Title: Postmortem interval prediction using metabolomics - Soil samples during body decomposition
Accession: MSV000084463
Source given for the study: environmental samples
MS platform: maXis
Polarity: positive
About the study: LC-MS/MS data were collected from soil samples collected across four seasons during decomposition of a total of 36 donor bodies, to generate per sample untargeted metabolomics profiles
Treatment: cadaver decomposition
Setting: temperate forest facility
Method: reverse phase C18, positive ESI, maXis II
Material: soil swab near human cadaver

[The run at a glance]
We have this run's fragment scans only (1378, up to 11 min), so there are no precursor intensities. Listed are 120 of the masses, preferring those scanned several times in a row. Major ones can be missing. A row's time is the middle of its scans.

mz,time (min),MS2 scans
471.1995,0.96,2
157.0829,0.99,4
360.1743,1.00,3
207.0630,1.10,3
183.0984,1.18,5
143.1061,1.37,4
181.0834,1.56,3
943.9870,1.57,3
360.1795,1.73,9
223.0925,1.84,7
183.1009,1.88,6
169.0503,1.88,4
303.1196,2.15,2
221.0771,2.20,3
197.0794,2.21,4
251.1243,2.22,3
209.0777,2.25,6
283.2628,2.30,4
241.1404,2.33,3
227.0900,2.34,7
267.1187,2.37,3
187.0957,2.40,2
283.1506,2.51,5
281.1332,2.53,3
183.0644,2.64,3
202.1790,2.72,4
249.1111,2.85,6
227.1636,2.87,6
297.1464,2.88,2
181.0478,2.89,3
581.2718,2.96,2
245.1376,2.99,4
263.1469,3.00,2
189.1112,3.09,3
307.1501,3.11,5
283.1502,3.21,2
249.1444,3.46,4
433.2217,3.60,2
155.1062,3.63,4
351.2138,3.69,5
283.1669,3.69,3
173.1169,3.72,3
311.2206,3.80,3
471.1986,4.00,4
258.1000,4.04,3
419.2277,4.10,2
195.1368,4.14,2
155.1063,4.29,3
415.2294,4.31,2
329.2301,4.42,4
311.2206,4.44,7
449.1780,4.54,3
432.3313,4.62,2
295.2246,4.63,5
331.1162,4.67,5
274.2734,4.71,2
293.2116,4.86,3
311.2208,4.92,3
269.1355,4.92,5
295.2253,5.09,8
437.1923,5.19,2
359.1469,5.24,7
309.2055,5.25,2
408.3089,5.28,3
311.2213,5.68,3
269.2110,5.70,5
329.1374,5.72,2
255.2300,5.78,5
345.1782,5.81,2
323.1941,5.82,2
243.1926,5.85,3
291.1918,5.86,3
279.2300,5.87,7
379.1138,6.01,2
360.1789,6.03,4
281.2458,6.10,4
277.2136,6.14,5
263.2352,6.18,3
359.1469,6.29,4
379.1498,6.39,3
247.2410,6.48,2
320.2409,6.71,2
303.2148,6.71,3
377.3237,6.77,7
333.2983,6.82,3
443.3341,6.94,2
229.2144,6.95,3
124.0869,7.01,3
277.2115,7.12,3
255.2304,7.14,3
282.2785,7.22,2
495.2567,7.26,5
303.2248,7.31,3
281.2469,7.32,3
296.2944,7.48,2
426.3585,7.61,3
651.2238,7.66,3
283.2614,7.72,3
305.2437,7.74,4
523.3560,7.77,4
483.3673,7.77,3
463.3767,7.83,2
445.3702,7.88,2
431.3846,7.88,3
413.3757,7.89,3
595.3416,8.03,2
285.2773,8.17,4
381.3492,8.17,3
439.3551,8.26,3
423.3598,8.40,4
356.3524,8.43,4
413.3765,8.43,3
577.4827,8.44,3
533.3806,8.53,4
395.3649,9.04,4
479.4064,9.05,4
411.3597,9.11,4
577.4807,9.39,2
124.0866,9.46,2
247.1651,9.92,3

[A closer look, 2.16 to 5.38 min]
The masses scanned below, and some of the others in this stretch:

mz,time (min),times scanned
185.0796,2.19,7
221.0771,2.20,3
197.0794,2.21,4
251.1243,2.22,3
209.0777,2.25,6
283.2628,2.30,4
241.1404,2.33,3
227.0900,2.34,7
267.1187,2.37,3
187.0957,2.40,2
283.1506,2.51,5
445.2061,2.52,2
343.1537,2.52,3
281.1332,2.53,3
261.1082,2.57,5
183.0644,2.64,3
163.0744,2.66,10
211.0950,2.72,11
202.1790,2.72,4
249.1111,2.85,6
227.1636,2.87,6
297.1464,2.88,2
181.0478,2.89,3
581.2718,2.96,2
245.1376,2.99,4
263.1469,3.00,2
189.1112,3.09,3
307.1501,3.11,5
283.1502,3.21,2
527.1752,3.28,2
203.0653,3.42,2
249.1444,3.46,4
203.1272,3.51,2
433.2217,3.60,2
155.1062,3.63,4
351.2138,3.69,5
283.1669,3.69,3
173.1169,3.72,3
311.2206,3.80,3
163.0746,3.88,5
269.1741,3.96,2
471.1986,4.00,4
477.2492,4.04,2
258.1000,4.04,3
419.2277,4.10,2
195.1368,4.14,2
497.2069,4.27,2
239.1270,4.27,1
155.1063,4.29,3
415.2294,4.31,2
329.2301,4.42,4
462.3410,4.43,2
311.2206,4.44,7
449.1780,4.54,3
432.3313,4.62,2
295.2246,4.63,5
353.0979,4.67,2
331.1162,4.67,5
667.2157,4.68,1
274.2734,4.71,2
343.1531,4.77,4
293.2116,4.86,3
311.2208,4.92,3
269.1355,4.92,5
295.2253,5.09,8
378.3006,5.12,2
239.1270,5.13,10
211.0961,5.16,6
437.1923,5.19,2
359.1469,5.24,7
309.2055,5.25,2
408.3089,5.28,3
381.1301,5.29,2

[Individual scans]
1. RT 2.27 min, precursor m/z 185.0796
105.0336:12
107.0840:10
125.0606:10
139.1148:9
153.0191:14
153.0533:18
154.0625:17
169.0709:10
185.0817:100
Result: C9H13O4+; most likely C9H12O4 as [M+H]+. No structure assigned. Estimated probability 0.97.
Fragment ions: m/z 185.0817 precursor; m/z 153.0533 C8H9O3+ (CH4O lost); m/z 125.0606 C7H9O2+ (C2H4O2 lost); m/z 107.0840 C8H11+ (CH2O4 lost); m/z 105.0336 C7H5O+
Candidates for C9H12O4 [M+H]+, with the chance of each: 3,4,5-Trimethoxyphenol, COc1cc(O)cc(OC)c1OC (26%); 2,4,6-Trimethoxyphenol, COc1cc(OC)c(O)c(OC)c1 (4%); not listed (70%)

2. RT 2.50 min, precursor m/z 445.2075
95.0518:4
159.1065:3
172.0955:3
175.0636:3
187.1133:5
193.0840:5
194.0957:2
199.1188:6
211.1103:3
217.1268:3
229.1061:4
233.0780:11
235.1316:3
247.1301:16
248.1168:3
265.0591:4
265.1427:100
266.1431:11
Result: [M+H]+ of C21H32O10; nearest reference CC(C=CC1(O)C2(C)COC1(C)CC(OC1OC(CO)C(O)C(O)C1O)C2)=CC(=O)O, or a close isomer.
Fragment ions: m/z 265.1427 C15H21O4+ (C6H12O6 lost); m/z 247.1301 C15H19O3+ (C6H14O7 lost); m/z 235.1316 C14H19O3+; m/z 211.1103 C15H15O+; m/z 193.0840 C11H13O3+; m/z 187.1133 C13H15O+

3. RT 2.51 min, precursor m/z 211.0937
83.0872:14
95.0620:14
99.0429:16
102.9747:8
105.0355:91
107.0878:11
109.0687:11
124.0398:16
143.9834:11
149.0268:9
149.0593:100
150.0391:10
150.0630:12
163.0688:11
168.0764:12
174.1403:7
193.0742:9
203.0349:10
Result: The ion is C11H15O4+. This scan alone may not settle the call.

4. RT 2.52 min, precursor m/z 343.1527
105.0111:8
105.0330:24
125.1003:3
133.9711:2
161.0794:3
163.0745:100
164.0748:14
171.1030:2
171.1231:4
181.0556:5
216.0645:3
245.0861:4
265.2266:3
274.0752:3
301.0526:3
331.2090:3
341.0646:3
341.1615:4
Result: Likely Di(propylene glycol) dibenzoate, CC(COCC(C)OC(=O)c1ccccc1)OC(=O)c1ccccc1 or a close isomer (C20H22O5, [M+H]+). This scan alone may not settle the call. Estimated probability 0.70.
Fragment ions: m/z 163.0745 C10H11O2+ (C10H12O3 lost); m/z 105.0330 C7H5O+
Candidates for C20H22O5 [M+H]+, with the chance of each: Di(propylene glycol) dibenzoate, CC(COCC(C)OC(=O)c1ccccc1)OC(=O)c1ccccc1 (42%); 2-(2-benzoyloxypropoxy)propyl benzoate, CC(COC(=O)c1ccccc1)OCC(C)OC(=O)c1ccccc1 (7%); 3-(3-benzoyloxypropoxy)propyl benzoate, O=C(OCCCOCCCOC(=O)c1ccccc1)c1ccccc1 (5%); not listed (46%)

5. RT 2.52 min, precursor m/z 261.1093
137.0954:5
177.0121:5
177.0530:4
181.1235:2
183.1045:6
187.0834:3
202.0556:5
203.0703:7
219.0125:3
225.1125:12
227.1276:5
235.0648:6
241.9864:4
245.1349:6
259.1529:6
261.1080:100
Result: Best ion formula, uncertain: C13H18NaO4+. This ion alone may not settle the call.

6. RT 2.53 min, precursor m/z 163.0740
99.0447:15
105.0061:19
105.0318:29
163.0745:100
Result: Best ion formula, uncertain: C10H11O2+. May be an in-source fragment. Estimated probability 0.64.
Fragment ions: m/z 163.0745 precursor; m/z 105.0318 C7H5O+ (C3H6O lost); m/z 99.0447 C5H7O2+ (C5H4 lost)

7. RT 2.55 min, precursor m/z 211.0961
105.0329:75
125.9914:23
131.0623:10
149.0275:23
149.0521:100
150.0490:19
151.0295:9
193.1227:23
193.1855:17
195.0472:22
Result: Best ion formula, uncertain: C11H15O4+. This scan alone may not settle the call. Much of the strong signal is not assigned to this ion.

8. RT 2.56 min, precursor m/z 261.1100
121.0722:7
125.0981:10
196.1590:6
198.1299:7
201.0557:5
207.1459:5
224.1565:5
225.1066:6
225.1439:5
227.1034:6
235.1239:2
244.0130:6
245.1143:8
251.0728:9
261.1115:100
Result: The ion is C13H18NaO4+. This ion alone may not settle the call.

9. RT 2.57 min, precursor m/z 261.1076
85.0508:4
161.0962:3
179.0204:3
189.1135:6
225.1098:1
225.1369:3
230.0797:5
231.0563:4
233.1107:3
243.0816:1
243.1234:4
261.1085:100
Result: The ion is C13H18NaO4+. This ion alone may not settle the call.

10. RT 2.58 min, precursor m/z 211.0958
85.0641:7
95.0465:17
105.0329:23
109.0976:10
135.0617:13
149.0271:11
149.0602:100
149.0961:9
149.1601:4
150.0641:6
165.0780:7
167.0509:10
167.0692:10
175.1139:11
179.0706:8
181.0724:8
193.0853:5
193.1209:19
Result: C11H15O4+; most likely C11H14O4 as [M+H]+. No structure assigned. Estimated probability 0.72.
Fragment ions: m/z 193.0853 C11H13O3+ (H2O lost); m/z 179.0706 C10H11O3+ (CH4O lost); m/z 167.0692 C9H11O3+ (C2H4O lost); m/z 149.0961 C10H13O+ (CH2O3 lost); m/z 149.0602 C9H9O2+ (C2H6O2 lost); m/z 105.0329 C7H5O+ (C4H10O3 lost); m/z 85.0641 C5H9O+ (C6H6O3 lost)
Candidates for C11H14O4 [M+H]+, with the chance of each: 2-(2-Hydroxyethoxy)ethyl benzoate, O=C(OCCOCCO)c1ccccc1 (37%); 3-(1,4-dioxaspiro[4.5]dec-6-en-6-yl)prop-2-enoic acid, O=C(O)C=CC1=CCCCC12OCCO2 (3%); not listed (60%)

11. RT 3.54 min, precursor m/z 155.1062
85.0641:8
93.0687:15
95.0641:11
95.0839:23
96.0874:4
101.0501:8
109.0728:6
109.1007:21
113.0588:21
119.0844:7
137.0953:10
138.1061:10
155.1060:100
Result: The ion is C9H15O2+. Estimated probability 1.00.
Fragment ions: m/z 155.1060 precursor; m/z 137.0953 C9H13O+ (H2O lost); m/z 119.0844 C9H11+ (2 H2O lost); m/z 113.0588 C6H9O2+ (C3H6 lost); m/z 109.1007 C8H13+ (CH2O2 lost); m/z 95.0839 C7H11+ (C2H4O2 lost); m/z 93.0687 C7H9+ (C2H6O2 lost); m/z 85.0641 C5H9O+ (C4H6O lost)

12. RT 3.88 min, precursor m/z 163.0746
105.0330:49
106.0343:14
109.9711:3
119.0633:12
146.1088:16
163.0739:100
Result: The ion is C10H11O2+. May be an in-source fragment. Estimated probability 0.95.
Fragment ions: m/z 163.0739 precursor; m/z 105.0330 C7H5O+ (C3H6O lost)

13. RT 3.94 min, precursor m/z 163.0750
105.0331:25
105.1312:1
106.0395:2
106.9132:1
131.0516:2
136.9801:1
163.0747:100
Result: The ion is C10H11O2+. May be an in-source fragment. Estimated probability 0.92.
Fragment ions: m/z 163.0747 precursor; m/z 105.0331 C7H5O+ (C3H6O lost)

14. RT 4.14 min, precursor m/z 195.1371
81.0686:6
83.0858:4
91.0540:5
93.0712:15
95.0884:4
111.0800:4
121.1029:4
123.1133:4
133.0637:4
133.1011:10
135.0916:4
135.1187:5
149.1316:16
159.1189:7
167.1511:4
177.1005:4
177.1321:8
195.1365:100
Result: The ion is C12H19O2+. Estimated probability 1.00.
Fragment ions: m/z 195.1365 precursor; m/z 149.1316 C11H17+ (CH2O2 lost); m/z 135.1187 C10H15+ (C2H4O2 lost); m/z 133.1011 C10H13+ (C2H6O2 lost); m/z 133.0637 C9H9O+; m/z 121.1029 C9H13+ (C3H6O2 lost); m/z 111.0800 C7H11O+ (C5H8O lost); m/z 93.0712 C7H9+ (C5H10O2 lost); m/z 91.0540 C7H7+ (C5H12O2 lost); m/z 83.0858 C6H11+ (C6H8O2 lost); m/z 81.0686 C6H9+ (C6H10O2 lost)

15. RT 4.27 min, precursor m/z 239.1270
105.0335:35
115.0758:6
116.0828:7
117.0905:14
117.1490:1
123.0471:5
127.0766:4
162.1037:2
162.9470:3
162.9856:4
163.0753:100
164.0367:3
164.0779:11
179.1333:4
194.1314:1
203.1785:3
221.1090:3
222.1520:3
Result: C13H19O4+; most likely C13H18O4 as [M+H]+. No structure assigned. Estimated probability 0.97. Likely class: Benzene and substituted derivatives.
Fragment ions: m/z 163.0753 C10H11O2+ (C3H8O2 lost); m/z 127.0766 C7H11O2+ (C6H8O2 lost); m/z 117.0905 C6H13O2+ (C7H6O2 lost); m/z 115.0758 C6H11O2+ (C7H8O2 lost); m/z 105.0335 C7H5O+ (C6H14O3 lost)

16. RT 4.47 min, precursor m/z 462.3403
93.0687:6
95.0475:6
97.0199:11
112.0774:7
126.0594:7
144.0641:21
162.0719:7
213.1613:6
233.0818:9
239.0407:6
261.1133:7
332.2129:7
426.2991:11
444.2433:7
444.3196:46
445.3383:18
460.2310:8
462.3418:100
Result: The ion is C24H48NO7+. This scan alone may not settle the call.

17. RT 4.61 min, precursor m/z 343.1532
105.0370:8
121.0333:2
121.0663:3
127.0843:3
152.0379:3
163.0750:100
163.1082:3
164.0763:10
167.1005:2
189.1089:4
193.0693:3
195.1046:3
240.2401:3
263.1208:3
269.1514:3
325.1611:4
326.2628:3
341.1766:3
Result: [M+H]+ of C20H22O5; best candidate, uncertain: Di(propylene glycol) dibenzoate, CC(COCC(C)OC(=O)c1ccccc1)OC(=O)c1ccccc1. This scan alone may not settle the call. Estimated probability 0.54.
Fragment ions: m/z 163.0750 C10H11O2+ (C10H12O3 lost)
Candidates for C20H22O5 [M+H]+, with the chance of each: Di(propylene glycol) dibenzoate, CC(COCC(C)OC(=O)c1ccccc1)OC(=O)c1ccccc1 (54%); 2-(2-benzoyloxypropoxy)propyl benzoate, CC(COC(=O)c1ccccc1)OCC(C)OC(=O)c1ccccc1 (6%); 3-(3-benzoyloxypropoxy)propyl benzoate, O=C(OCCCOCCCOC(=O)c1ccccc1)c1ccccc1 (5%); not listed (35%)

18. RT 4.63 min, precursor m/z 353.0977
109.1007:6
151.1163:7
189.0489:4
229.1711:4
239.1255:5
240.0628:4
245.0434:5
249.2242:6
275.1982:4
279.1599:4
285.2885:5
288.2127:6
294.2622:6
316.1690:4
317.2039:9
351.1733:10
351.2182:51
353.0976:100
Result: The ion is C18H18NaO6+. This ion alone may not settle the call.

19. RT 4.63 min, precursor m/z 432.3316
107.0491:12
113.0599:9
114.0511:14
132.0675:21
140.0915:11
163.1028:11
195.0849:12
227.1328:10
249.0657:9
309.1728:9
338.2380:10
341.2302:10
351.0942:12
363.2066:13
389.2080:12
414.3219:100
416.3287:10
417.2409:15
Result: Formula candidates: C24H42N5O2+, score 0.13. Neutral losses: H2O to 414.3219. Fragments with one fitting formula: 140.0915 C5H10N5+.

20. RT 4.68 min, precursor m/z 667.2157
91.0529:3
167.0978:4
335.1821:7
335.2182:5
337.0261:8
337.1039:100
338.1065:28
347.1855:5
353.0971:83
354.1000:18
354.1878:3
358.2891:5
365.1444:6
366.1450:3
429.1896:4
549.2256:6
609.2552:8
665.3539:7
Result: Formula candidates: C38H35O11+, score 0.21.

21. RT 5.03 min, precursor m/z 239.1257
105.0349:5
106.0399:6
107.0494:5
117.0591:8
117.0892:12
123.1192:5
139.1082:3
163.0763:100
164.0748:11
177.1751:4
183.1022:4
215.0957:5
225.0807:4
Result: C13H19O4+; most likely C13H18O4 as [M+H]+. No structure assigned. Estimated probability 0.96.
Fragment ions: m/z 183.1022 C10H15O3+ (C3H4O lost); m/z 163.0763 C10H11O2+ (C3H8O2 lost); m/z 117.0892 C6H13O2+ (C7H6O2 lost); m/z 107.0494 C7H7O+ (C6H12O3 lost); m/z 105.0349 C7H5O+ (C6H14O3 lost)

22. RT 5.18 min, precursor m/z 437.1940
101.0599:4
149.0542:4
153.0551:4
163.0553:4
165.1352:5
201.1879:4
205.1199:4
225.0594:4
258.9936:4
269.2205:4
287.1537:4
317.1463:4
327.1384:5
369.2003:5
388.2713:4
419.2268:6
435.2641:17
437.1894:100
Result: Best ion formula, uncertain: C24H30NaO6+. This ion alone may not settle the call.

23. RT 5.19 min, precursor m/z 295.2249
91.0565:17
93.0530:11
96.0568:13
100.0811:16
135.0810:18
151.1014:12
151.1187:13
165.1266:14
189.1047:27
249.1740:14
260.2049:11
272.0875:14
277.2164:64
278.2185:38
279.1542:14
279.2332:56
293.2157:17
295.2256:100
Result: Best ion formula, uncertain: C18H31O3+.

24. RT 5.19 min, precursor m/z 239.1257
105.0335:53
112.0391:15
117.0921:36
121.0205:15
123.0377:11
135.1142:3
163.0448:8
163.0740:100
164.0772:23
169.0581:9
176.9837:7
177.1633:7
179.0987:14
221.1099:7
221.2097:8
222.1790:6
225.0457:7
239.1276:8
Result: C13H19O4+; most likely C13H18O4 as [M+H]+. No structure assigned. This scan alone may not settle the call. Estimated probability 0.93.
Fragment ions: m/z 239.1276 precursor; m/z 163.0740 C10H11O2+ (C3H8O2 lost); m/z 117.0921 C6H13O2+ (C7H6O2 lost); m/z 105.0335 C7H5O+ (C6H14O3 lost)
Candidates for C13H18O4 [M+H]+, with the chance of each: 1-(2-hydroxypropoxy)propan-2-yl benzoate, CC(O)COCC(C)OC(=O)c1ccccc1 (17%); 1-(1-hydroxypropan-2-yloxy)propan-2-yl benzoate, CC(CO)OCC(C)OC(=O)c1ccccc1 (8%); 2-(2-hydroxypropoxy)propyl benzoate, CC(O)COC(C)COC(=O)c1ccccc1 (8%); 3-(3-hydroxypropoxy)propyl benzoate, O=C(OCCCOCCCO)c1ccccc1 (5%); 2-(1-hydroxypropan-2-yloxy)propyl benzoate, CC(CO)OC(C)COC(=O)c1ccccc1 (4%); not listed (58%)

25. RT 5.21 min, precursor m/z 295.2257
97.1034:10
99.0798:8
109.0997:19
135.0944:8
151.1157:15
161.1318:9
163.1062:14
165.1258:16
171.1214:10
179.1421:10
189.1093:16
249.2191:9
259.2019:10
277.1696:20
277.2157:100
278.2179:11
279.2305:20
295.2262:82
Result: The ion is C18H31O3+. Estimated probability 1.00.
Fragment ions: m/z 277.2157 C18H29O2+ (H2O lost); m/z 249.2191 C17H29O+ (CH2O2 lost); m/z 179.1421 C12H19O+ (C6H12O2 lost); m/z 165.1258 C11H17O+ (C7H14O2 lost); m/z 161.1318 C12H17+ (C6H14O3 lost); m/z 109.0997 C8H13+ (C10H18O3 lost); m/z 99.0798 C6H11O+ (C12H20O2 lost)

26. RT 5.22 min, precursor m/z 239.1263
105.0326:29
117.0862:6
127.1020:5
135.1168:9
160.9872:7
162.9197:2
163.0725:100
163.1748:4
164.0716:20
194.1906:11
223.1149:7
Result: The ion is C13H19O4+. This scan alone may not settle the call. Much of the strong signal is not assigned to this ion.

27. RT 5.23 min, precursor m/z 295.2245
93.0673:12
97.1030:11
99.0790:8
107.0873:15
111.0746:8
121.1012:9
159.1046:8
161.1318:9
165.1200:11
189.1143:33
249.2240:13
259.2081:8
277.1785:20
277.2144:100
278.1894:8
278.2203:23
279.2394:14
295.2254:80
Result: The ion is C18H31O3+. Estimated probability 0.98.
Fragment ions: m/z 295.2254 precursor; m/z 277.2144 C18H29O2+ (H2O lost); m/z 259.2081 C18H27O+ (2 H2O lost); m/z 249.2240 C17H29O+ (CH2O2 lost); m/z 161.1318 C12H17+ (C6H14O3 lost); m/z 121.1012 C9H13+ (C9H18O3 lost); m/z 107.0873 C8H11+ (C10H20O3 lost); m/z 99.0790 C6H11O+ (C12H20O2 lost); m/z 97.1030 C7H13+ (C11H18O3 lost)

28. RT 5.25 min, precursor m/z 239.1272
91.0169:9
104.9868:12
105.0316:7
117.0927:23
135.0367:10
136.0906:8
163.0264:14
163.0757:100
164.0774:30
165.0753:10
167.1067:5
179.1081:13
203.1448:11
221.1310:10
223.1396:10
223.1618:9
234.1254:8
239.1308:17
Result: C13H19O4+; most likely C13H18O4 as [M+H]+. No structure assigned. Estimated probability 0.80.
Fragment ions: m/z 179.1081 C11H15O2+ (C2H4O2 lost); m/z 167.1067 C10H15O2+ (C3H4O2 lost); m/z 163.0757 C10H11O2+ (C3H8O2 lost); m/z 117.0927 C6H13O2+ (C7H6O2 lost); m/z 105.0316 C7H5O+ (C6H14O3 lost)
Candidates for C13H18O4 [M+H]+, with the chance of each: 1-(2-hydroxypropoxy)propan-2-yl benzoate, CC(O)COCC(C)OC(=O)c1ccccc1 (35%); 1-(1-hydroxypropan-2-yloxy)propan-2-yl benzoate, CC(CO)OCC(C)OC(=O)c1ccccc1 (6%); not listed (59%)

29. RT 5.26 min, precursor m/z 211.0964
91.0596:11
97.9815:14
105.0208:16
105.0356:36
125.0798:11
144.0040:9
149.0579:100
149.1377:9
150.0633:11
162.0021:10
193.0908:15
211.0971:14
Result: Best ion formula, uncertain: C11H15O4+.

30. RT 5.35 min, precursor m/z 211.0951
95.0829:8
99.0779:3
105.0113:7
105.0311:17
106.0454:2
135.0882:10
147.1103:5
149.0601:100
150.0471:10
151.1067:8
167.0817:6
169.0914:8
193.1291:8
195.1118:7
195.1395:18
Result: [M+H]+ of C11H14O4, probably 2-(2-Hydroxyethoxy)ethyl benzoate, O=C(OCCOCCO)c1ccccc1. Estimated probability 0.70.
Fragment ions: m/z 149.0601 C9H9O2+ (*CCOC(=O)c1ccccc1)
Candidates for C11H14O4 [M+H]+, with the chance of each: 2-(2-Hydroxyethoxy)ethyl benzoate, O=C(OCCOCCO)c1ccccc1 (70%); not listed (30%)

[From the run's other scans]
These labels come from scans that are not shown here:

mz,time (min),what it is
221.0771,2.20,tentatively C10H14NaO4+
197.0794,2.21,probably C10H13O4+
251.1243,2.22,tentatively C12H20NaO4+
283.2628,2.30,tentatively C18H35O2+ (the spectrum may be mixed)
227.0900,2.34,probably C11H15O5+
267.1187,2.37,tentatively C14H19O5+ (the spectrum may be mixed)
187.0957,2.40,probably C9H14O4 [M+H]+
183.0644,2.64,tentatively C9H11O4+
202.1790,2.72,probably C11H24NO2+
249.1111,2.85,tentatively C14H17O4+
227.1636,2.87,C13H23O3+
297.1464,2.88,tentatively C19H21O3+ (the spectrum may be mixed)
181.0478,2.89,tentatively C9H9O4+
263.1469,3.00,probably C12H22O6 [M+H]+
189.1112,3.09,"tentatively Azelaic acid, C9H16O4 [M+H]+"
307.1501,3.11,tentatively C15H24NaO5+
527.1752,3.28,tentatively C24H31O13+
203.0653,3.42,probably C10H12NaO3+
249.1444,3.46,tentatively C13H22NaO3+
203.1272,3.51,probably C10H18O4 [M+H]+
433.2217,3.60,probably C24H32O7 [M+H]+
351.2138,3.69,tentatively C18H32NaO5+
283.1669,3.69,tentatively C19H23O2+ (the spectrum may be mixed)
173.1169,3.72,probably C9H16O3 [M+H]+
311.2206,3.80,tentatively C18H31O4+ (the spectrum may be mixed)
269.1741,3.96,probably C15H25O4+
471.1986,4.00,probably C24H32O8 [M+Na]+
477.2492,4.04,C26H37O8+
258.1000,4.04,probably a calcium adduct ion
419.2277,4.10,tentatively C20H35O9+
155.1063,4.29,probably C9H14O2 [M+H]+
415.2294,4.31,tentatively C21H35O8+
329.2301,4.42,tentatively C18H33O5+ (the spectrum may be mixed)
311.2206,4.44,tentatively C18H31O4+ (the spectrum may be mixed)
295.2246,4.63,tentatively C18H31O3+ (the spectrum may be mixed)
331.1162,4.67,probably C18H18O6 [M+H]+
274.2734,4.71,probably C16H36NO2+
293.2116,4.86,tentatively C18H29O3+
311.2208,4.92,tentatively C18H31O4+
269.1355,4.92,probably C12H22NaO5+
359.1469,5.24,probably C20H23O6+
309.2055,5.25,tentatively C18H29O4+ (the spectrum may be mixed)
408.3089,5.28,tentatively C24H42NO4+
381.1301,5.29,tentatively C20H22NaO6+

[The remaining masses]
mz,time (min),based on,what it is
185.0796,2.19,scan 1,probably C9H12O4 [M+H]+
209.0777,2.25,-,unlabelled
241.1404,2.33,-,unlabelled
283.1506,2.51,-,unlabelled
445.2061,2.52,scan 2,"tentatively CC(C=CC1(O)C2(C)COC1(C)CC(OC1OC(CO)C(O)C(O)C1O)C2)=CC(=O)O or an isomer, C21H32O10 [M+H]+"
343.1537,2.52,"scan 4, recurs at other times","likely Di(propylene glycol) dibenzoate or an isomer, C20H22O5 [M+H]+, usually a lab contaminant (perhaps background, or a peak's tail)"
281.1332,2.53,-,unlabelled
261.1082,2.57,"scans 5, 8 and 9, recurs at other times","tentatively C13H18NaO4+ (perhaps background, or a peak's tail)"
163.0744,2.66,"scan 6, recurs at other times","tentatively C10H11O2+ (perhaps background, or a peak's tail)"
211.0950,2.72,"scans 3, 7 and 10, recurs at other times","probably C11H14O4 [M+H]+ (perhaps background, or a peak's tail)"
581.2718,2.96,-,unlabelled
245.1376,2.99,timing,probably [M+H-H2O]+ of the molecule that gives 263.1469 (C12H22O6)
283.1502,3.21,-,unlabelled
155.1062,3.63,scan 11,C9H15O2+
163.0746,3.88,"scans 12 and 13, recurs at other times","C10H11O2+ (perhaps background, or a peak's tail)"
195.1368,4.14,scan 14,C12H19O2+
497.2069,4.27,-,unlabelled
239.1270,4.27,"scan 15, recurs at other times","probably C13H18O4 [M+H]+ (perhaps background, or a peak's tail)"
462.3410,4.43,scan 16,probably C24H48NO7+
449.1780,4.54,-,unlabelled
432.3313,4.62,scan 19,unlabelled
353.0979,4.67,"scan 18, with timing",probably [M+Na]+ of the molecule that gives 331.1162 (C18H18O6)
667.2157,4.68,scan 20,unlabelled
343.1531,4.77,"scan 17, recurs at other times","tentatively Di(propylene glycol) dibenzoate, C20H22O5 [M+H]+, usually a lab contaminant (perhaps background, or a peak's tail)"
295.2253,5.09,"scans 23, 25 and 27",tentatively C18H31O3+
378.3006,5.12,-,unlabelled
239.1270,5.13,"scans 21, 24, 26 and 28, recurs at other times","probably C13H18O4 [M+H]+ (perhaps background, or a peak's tail)"
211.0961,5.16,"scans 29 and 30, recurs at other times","likely 2-(2-Hydroxyethoxy)ethyl benzoate, C11H14O4 [M+H]+, usually a lab contaminant (perhaps background, or a peak's tail)"
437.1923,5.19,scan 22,tentatively C24H30NaO6+

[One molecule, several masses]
- At 3.00 min, 2 masses probably come from one molecule, C12H22O6: 263.1469 [M+H]+ and 245.1376 [M+H-H2O]+.
- At 4.67 min, 2 masses probably come from one molecule, C18H18O6: 331.1162 [M+H]+ and 353.0979 [M+Na]+.